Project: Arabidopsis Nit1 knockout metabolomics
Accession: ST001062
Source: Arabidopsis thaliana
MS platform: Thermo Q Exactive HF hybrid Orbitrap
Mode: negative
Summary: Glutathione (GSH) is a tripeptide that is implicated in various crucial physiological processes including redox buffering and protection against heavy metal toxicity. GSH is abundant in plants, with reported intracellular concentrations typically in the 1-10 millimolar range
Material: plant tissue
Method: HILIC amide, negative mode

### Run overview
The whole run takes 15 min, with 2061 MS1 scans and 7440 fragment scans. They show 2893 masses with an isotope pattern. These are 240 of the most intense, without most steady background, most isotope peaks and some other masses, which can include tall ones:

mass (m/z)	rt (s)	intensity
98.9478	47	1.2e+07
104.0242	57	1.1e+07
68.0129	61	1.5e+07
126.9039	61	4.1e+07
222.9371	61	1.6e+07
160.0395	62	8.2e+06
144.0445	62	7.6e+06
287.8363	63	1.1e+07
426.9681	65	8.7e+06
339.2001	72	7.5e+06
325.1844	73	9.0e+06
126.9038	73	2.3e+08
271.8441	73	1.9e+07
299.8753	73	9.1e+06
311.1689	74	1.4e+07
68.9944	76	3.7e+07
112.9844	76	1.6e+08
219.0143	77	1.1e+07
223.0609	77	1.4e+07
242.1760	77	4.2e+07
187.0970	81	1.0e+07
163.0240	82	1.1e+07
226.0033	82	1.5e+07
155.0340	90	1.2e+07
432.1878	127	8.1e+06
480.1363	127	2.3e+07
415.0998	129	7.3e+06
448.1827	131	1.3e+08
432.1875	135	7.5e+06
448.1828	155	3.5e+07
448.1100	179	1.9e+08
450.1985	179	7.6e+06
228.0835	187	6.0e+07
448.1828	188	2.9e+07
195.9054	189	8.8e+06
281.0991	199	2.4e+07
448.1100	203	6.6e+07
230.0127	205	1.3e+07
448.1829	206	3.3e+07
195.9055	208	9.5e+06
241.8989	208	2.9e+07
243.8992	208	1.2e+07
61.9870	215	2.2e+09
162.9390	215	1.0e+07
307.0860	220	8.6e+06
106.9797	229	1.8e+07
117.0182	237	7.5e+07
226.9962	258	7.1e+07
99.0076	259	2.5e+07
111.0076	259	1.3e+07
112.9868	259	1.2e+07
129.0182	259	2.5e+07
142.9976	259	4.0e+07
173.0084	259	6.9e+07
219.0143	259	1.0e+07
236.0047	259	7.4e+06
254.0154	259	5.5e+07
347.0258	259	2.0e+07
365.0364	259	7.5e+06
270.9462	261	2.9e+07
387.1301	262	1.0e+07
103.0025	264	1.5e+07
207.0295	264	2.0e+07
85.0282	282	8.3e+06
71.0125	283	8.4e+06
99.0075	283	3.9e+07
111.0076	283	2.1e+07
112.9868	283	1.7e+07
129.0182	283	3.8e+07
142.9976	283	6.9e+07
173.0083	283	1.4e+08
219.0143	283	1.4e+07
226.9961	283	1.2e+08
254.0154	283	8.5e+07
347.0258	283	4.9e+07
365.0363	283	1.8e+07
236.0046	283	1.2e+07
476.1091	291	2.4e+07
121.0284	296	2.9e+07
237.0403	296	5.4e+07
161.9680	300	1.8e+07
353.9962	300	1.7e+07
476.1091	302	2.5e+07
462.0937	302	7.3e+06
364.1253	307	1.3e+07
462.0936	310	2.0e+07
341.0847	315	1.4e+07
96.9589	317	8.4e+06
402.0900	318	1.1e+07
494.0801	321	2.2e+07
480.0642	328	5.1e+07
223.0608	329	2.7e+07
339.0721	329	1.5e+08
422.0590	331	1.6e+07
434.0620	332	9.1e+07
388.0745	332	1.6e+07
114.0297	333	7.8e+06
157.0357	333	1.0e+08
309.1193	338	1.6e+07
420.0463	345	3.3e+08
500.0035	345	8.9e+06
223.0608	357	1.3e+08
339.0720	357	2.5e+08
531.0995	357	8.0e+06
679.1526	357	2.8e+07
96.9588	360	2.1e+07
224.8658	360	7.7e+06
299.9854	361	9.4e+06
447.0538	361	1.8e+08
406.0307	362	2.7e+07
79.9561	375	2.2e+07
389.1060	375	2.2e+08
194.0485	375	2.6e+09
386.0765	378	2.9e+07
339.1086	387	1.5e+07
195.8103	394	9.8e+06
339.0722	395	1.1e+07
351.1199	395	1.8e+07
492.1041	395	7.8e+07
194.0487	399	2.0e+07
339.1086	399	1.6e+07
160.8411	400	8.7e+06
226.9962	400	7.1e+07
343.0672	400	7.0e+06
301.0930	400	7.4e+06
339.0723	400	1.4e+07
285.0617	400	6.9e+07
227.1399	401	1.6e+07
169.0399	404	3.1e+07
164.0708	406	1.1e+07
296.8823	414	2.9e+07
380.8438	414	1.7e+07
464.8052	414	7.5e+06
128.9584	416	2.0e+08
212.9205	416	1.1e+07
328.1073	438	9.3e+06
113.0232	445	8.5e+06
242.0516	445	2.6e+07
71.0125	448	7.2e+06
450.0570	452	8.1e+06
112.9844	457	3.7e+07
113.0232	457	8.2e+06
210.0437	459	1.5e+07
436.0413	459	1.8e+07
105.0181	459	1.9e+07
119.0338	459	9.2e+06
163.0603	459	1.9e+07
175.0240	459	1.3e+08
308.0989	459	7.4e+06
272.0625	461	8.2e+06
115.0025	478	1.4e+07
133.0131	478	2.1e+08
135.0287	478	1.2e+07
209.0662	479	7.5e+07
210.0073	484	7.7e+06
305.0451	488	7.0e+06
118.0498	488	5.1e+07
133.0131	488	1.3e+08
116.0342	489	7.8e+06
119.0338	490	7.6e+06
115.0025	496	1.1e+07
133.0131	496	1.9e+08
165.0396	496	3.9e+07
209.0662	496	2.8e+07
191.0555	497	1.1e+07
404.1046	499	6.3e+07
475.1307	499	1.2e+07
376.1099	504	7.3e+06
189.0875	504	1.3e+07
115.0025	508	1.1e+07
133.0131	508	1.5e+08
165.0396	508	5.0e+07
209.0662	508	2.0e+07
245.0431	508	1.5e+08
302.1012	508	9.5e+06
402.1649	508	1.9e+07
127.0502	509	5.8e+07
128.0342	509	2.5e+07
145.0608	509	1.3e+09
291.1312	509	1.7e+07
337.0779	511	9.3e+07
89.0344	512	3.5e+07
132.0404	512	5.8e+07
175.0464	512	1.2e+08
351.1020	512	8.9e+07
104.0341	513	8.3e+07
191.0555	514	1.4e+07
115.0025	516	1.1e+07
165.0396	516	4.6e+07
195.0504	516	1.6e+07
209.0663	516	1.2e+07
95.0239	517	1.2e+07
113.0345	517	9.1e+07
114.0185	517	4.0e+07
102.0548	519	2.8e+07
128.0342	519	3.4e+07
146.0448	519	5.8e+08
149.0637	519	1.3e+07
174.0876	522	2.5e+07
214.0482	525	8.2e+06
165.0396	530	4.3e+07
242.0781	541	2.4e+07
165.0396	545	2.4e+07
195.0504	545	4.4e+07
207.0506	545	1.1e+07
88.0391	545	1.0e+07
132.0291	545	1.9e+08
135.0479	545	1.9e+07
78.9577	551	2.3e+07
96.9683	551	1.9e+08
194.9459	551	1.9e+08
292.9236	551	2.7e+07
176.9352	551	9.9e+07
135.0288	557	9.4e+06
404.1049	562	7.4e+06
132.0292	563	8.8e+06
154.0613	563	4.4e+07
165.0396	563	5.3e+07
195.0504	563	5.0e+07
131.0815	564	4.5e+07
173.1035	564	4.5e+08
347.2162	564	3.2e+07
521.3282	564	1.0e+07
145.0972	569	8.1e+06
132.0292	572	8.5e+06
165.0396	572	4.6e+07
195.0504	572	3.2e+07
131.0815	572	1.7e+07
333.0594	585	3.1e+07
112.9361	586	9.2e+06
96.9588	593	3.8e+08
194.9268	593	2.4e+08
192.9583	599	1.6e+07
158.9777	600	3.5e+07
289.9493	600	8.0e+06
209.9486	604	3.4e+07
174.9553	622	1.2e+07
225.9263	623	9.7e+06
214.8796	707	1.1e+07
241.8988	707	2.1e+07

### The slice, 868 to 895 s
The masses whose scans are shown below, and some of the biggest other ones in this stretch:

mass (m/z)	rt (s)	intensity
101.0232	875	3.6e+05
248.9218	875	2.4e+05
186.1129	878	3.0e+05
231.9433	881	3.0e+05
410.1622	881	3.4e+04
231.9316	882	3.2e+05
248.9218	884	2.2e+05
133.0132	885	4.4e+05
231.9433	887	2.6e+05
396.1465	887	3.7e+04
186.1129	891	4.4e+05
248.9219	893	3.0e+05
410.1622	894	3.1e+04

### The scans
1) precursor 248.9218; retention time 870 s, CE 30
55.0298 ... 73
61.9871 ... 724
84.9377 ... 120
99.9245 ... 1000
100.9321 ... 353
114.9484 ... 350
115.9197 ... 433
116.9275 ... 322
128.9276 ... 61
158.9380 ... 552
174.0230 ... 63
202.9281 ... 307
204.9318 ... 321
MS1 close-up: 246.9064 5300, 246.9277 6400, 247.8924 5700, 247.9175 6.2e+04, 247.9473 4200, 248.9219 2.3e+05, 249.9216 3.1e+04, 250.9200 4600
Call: Reads as inorganic or metal-containing ion. Estimated probability 0.80.

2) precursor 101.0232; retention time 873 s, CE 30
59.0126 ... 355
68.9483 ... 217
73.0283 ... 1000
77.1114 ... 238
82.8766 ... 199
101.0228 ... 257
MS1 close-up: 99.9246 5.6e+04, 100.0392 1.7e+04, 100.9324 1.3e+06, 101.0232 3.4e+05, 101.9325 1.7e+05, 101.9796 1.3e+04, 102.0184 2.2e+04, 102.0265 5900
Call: Mass differences fit CO to 73.0283, C2H2O to 59.0126. Fragments with one fitting formula: 73.0283 C3H5O2-, 59.0126 C2H3O2-. The spectrum may be mixed.

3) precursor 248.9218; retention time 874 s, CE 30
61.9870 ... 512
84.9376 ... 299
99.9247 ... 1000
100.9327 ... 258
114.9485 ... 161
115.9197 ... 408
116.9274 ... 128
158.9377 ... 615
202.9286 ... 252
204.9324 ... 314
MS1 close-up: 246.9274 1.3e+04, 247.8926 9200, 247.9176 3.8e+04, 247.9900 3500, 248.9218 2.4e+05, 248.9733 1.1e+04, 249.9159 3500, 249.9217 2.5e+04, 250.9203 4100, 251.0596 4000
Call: Reads as inorganic or metal-containing ion. Estimated probability 0.80.

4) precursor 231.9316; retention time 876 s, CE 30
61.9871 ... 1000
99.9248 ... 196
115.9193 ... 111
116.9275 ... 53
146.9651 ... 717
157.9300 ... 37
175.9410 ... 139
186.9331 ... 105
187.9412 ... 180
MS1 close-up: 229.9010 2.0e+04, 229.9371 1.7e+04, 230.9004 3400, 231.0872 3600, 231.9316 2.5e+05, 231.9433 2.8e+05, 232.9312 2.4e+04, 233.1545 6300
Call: Reads as inorganic or metal-containing ion. Estimated probability 0.80. The spectrum may be mixed.

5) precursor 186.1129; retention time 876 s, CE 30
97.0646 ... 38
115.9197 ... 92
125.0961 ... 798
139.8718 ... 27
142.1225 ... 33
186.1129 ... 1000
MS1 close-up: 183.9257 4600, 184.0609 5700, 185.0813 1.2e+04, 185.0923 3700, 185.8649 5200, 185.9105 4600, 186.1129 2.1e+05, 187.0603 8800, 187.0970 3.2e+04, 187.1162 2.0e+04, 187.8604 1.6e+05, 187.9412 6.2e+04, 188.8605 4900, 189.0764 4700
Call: Tentatively 9-amino-9-oxononanoic acid, NC(=O)CCCCCCCC(=O)O (C9H17NO3, [M-H]-). Estimated probability 0.50. Class: Fatty Acyls.
Fragment ions:
97.0646 C6H9O-
125.0961 C8H13O-
142.1225 C8H16NO-
186.1129 C9H16NO3- precursor
Ranked candidates for C9H17NO3 [M-H]-:
9-amino-9-oxononanoic acid, NC(=O)CCCCCCCC(=O)O (0.50)
8-amino-2-methyl-8-oxooctanoic acid, CC(CCCCCC(N)=O)C(=O)O (0.04)
something else (0.46)

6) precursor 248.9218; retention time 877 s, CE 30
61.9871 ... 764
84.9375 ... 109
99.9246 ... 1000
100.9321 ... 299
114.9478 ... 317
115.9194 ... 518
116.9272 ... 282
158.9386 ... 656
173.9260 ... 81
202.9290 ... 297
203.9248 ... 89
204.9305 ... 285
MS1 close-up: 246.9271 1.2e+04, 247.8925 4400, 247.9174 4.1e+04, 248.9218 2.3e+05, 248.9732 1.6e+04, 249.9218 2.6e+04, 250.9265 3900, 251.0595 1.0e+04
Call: Reads as inorganic or metal-containing ion. Estimated probability 0.80.

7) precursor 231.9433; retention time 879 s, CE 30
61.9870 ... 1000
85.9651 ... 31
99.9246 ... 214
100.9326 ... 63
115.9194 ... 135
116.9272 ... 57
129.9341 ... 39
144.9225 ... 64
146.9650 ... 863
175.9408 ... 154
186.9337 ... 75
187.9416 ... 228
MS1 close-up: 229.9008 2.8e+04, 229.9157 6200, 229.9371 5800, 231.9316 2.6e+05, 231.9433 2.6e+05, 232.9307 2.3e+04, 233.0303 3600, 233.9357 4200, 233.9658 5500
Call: Reads as inorganic or metal-containing ion. Estimated probability 0.80. The spectrum may be mixed.

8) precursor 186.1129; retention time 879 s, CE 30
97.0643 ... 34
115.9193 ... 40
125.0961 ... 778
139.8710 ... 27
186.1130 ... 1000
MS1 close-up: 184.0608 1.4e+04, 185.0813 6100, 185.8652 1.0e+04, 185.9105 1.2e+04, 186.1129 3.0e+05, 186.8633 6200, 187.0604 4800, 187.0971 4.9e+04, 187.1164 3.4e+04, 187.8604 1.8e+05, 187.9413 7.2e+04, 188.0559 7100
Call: Tentatively 9-amino-9-oxononanoic acid, NC(=O)CCCCCCCC(=O)O (C9H17NO3, [M-H]-). Estimated probability 0.50. Class: Fatty Acyls.
Fragment ions:
97.0643 C6H9O-
125.0961 C8H13O-
186.1130 C9H16NO3- precursor
Ranked candidates for C9H17NO3 [M-H]-:
9-amino-9-oxononanoic acid, NC(=O)CCCCCCCC(=O)O (0.50)
8-amino-2-methyl-8-oxooctanoic acid, CC(CCCCCC(N)=O)C(=O)O (0.04)
something else (0.46)

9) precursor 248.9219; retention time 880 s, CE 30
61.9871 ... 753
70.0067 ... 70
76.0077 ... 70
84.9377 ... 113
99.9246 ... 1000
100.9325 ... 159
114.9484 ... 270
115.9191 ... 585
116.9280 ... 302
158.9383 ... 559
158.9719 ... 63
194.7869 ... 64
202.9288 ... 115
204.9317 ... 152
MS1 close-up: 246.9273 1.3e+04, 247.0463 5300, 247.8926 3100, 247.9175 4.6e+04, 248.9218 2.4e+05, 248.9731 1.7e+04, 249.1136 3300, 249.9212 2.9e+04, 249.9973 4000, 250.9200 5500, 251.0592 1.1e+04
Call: Reads as inorganic or metal-containing ion. Estimated probability 0.80.

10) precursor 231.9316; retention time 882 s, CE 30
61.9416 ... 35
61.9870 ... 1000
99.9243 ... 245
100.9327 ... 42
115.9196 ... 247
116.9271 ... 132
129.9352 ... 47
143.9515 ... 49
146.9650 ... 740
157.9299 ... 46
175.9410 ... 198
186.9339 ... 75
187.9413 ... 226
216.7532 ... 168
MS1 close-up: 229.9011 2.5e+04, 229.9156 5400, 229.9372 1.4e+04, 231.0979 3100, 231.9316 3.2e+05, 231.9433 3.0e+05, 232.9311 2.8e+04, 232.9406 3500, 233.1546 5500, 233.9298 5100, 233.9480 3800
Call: Reads as inorganic or metal-containing ion. Estimated probability 0.80.

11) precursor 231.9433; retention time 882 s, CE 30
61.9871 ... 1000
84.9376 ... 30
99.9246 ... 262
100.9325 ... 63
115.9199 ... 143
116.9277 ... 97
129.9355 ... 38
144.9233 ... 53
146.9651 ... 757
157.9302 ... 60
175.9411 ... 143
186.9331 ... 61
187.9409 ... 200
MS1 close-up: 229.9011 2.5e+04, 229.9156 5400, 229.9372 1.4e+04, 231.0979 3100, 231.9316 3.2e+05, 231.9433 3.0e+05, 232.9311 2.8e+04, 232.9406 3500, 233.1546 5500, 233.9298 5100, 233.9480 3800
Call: Reads as inorganic or metal-containing ion. Estimated probability 0.80. The spectrum may be mixed.

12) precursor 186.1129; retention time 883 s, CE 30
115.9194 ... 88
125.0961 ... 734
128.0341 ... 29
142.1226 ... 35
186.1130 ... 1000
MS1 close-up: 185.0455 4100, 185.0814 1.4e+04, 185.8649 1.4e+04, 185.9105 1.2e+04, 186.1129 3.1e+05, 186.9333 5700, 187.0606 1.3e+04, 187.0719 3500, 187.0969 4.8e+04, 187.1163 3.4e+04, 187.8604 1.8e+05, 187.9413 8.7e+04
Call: Tentative composition C9H16NO3-. Estimated probability 0.73.
Fragment ions:
125.0961 C8H13O-
142.1226 C8H16NO-
186.1130 C9H16NO3- precursor

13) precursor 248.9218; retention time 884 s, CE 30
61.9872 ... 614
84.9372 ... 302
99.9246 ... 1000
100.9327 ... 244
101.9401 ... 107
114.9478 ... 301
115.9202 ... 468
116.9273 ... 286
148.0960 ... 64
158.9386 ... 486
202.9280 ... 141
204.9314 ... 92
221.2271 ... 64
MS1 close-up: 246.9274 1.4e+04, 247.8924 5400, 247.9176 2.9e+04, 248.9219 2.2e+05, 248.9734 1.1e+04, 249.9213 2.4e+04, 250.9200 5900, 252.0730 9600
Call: Reads as inorganic or metal-containing ion. Estimated probability 0.80.

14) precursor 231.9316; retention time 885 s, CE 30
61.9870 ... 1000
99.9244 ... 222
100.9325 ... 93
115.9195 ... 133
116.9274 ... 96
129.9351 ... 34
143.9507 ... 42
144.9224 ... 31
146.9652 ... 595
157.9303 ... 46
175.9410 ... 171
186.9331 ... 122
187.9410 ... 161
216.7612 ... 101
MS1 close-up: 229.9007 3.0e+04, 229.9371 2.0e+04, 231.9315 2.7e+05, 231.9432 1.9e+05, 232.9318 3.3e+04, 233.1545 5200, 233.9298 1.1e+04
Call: Reads as inorganic or metal-containing ion. Estimated probability 0.80.

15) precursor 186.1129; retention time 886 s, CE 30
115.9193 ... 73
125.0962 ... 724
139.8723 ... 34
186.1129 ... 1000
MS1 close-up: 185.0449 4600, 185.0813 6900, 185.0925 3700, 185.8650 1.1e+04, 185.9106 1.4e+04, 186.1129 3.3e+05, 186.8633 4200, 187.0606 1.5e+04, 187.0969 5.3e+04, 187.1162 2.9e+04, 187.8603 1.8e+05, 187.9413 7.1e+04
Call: Tentatively 9-amino-9-oxononanoic acid, NC(=O)CCCCCCCC(=O)O (C9H17NO3, [M-H]-). Estimated probability 0.50. Class: Fatty Acyls.
Fragment ions:
125.0962 C8H13O-
186.1129 C9H16NO3- precursor
Ranked candidates for C9H17NO3 [M-H]-:
9-amino-9-oxononanoic acid, NC(=O)CCCCCCCC(=O)O (0.50)
8-amino-2-methyl-8-oxooctanoic acid, CC(CCCCCC(N)=O)C(=O)O (0.04)
something else (0.46)

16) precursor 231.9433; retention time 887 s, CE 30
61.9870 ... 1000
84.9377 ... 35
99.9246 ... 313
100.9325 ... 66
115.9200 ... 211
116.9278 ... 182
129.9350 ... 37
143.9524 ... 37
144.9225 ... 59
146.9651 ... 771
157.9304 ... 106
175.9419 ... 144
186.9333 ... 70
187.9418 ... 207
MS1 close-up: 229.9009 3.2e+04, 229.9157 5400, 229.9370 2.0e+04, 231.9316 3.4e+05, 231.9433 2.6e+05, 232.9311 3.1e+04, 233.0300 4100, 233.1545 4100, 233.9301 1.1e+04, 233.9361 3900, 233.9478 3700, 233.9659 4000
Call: Reads as inorganic or metal-containing ion. Estimated probability 0.80. The spectrum may be mixed.

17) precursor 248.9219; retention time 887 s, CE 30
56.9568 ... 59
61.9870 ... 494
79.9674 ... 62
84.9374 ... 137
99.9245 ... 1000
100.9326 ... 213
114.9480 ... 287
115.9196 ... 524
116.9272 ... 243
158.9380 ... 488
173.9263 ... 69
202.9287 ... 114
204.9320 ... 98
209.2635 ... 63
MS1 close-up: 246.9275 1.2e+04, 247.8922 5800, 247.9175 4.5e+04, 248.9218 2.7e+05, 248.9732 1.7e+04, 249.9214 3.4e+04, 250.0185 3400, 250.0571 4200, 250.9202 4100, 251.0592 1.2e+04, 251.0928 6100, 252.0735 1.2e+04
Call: Reads as inorganic or metal-containing ion. Estimated probability 0.80.

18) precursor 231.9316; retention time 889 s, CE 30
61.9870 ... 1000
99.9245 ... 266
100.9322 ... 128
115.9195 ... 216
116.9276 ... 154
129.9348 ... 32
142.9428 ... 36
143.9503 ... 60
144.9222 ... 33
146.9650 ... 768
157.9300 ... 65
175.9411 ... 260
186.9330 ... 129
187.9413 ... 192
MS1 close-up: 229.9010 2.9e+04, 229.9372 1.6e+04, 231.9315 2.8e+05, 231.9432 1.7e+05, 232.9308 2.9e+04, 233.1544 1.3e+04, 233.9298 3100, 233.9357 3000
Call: Reads as inorganic or metal-containing ion. Estimated probability 0.80.

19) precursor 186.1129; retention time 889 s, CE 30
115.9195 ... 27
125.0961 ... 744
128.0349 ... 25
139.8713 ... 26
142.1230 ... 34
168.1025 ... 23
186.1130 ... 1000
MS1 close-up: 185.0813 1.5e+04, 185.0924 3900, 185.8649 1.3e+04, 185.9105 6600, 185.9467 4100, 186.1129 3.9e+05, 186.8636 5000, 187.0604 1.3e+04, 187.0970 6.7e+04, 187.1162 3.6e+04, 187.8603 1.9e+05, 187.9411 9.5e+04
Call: Tentatively 9-amino-9-oxononanoic acid, NC(=O)CCCCCCCC(=O)O (C9H17NO3, [M-H]-). Estimated probability 0.50. Class: Fatty Acyls.
Fragment ions:
125.0961 C8H13O-
142.1230 C8H16NO-
186.1130 C9H16NO3- precursor
Ranked candidates for C9H17NO3 [M-H]-:
9-amino-9-oxononanoic acid, NC(=O)CCCCCCCC(=O)O (0.50)
8-amino-2-methyl-8-oxooctanoic acid, CC(CCCCCC(N)=O)C(=O)O (0.04)
something else (0.46)

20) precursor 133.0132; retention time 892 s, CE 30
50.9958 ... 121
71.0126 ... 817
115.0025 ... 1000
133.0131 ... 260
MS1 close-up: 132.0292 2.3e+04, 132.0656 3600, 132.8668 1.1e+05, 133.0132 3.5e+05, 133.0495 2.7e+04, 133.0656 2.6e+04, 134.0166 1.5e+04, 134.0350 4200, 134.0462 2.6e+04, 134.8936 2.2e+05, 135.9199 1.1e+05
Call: Ion formula C4H5O5-; adduct and structure open. A better scan would help confirm this. Estimated probability 0.94.
Fragment ions:
71.0126 C3H3O2-
115.0025 C4H3O4-
133.0131 C4H5O5- precursor

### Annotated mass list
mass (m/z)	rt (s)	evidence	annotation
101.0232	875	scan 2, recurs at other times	unknown (perhaps background, or a peak's tail)
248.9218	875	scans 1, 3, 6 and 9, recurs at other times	probably an inorganic or metal-containing ion (perhaps background, or a peak's tail)
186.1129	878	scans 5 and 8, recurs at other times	tentatively 9-amino-9-oxononanoic acid, C9H17NO3 [M-H]- (perhaps background, or a peak's tail)
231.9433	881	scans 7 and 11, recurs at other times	probably an inorganic or metal-containing ion (perhaps background, or a peak's tail)
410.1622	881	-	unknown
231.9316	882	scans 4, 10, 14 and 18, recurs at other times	probably an inorganic or metal-containing ion (perhaps background, or a peak's tail)
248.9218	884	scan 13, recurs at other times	probably an inorganic or metal-containing ion (perhaps background, or a peak's tail)
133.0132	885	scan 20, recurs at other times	probably C4H5O5- (perhaps background, or a peak's tail)
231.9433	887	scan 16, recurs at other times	probably an inorganic or metal-containing ion (perhaps background, or a peak's tail)
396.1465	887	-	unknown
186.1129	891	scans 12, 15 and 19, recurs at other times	tentatively 9-amino-9-oxononanoic acid, C9H17NO3 [M-H]- (perhaps background, or a peak's tail)
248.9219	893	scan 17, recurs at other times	probably an inorganic or metal-containing ion (perhaps background, or a peak's tail)
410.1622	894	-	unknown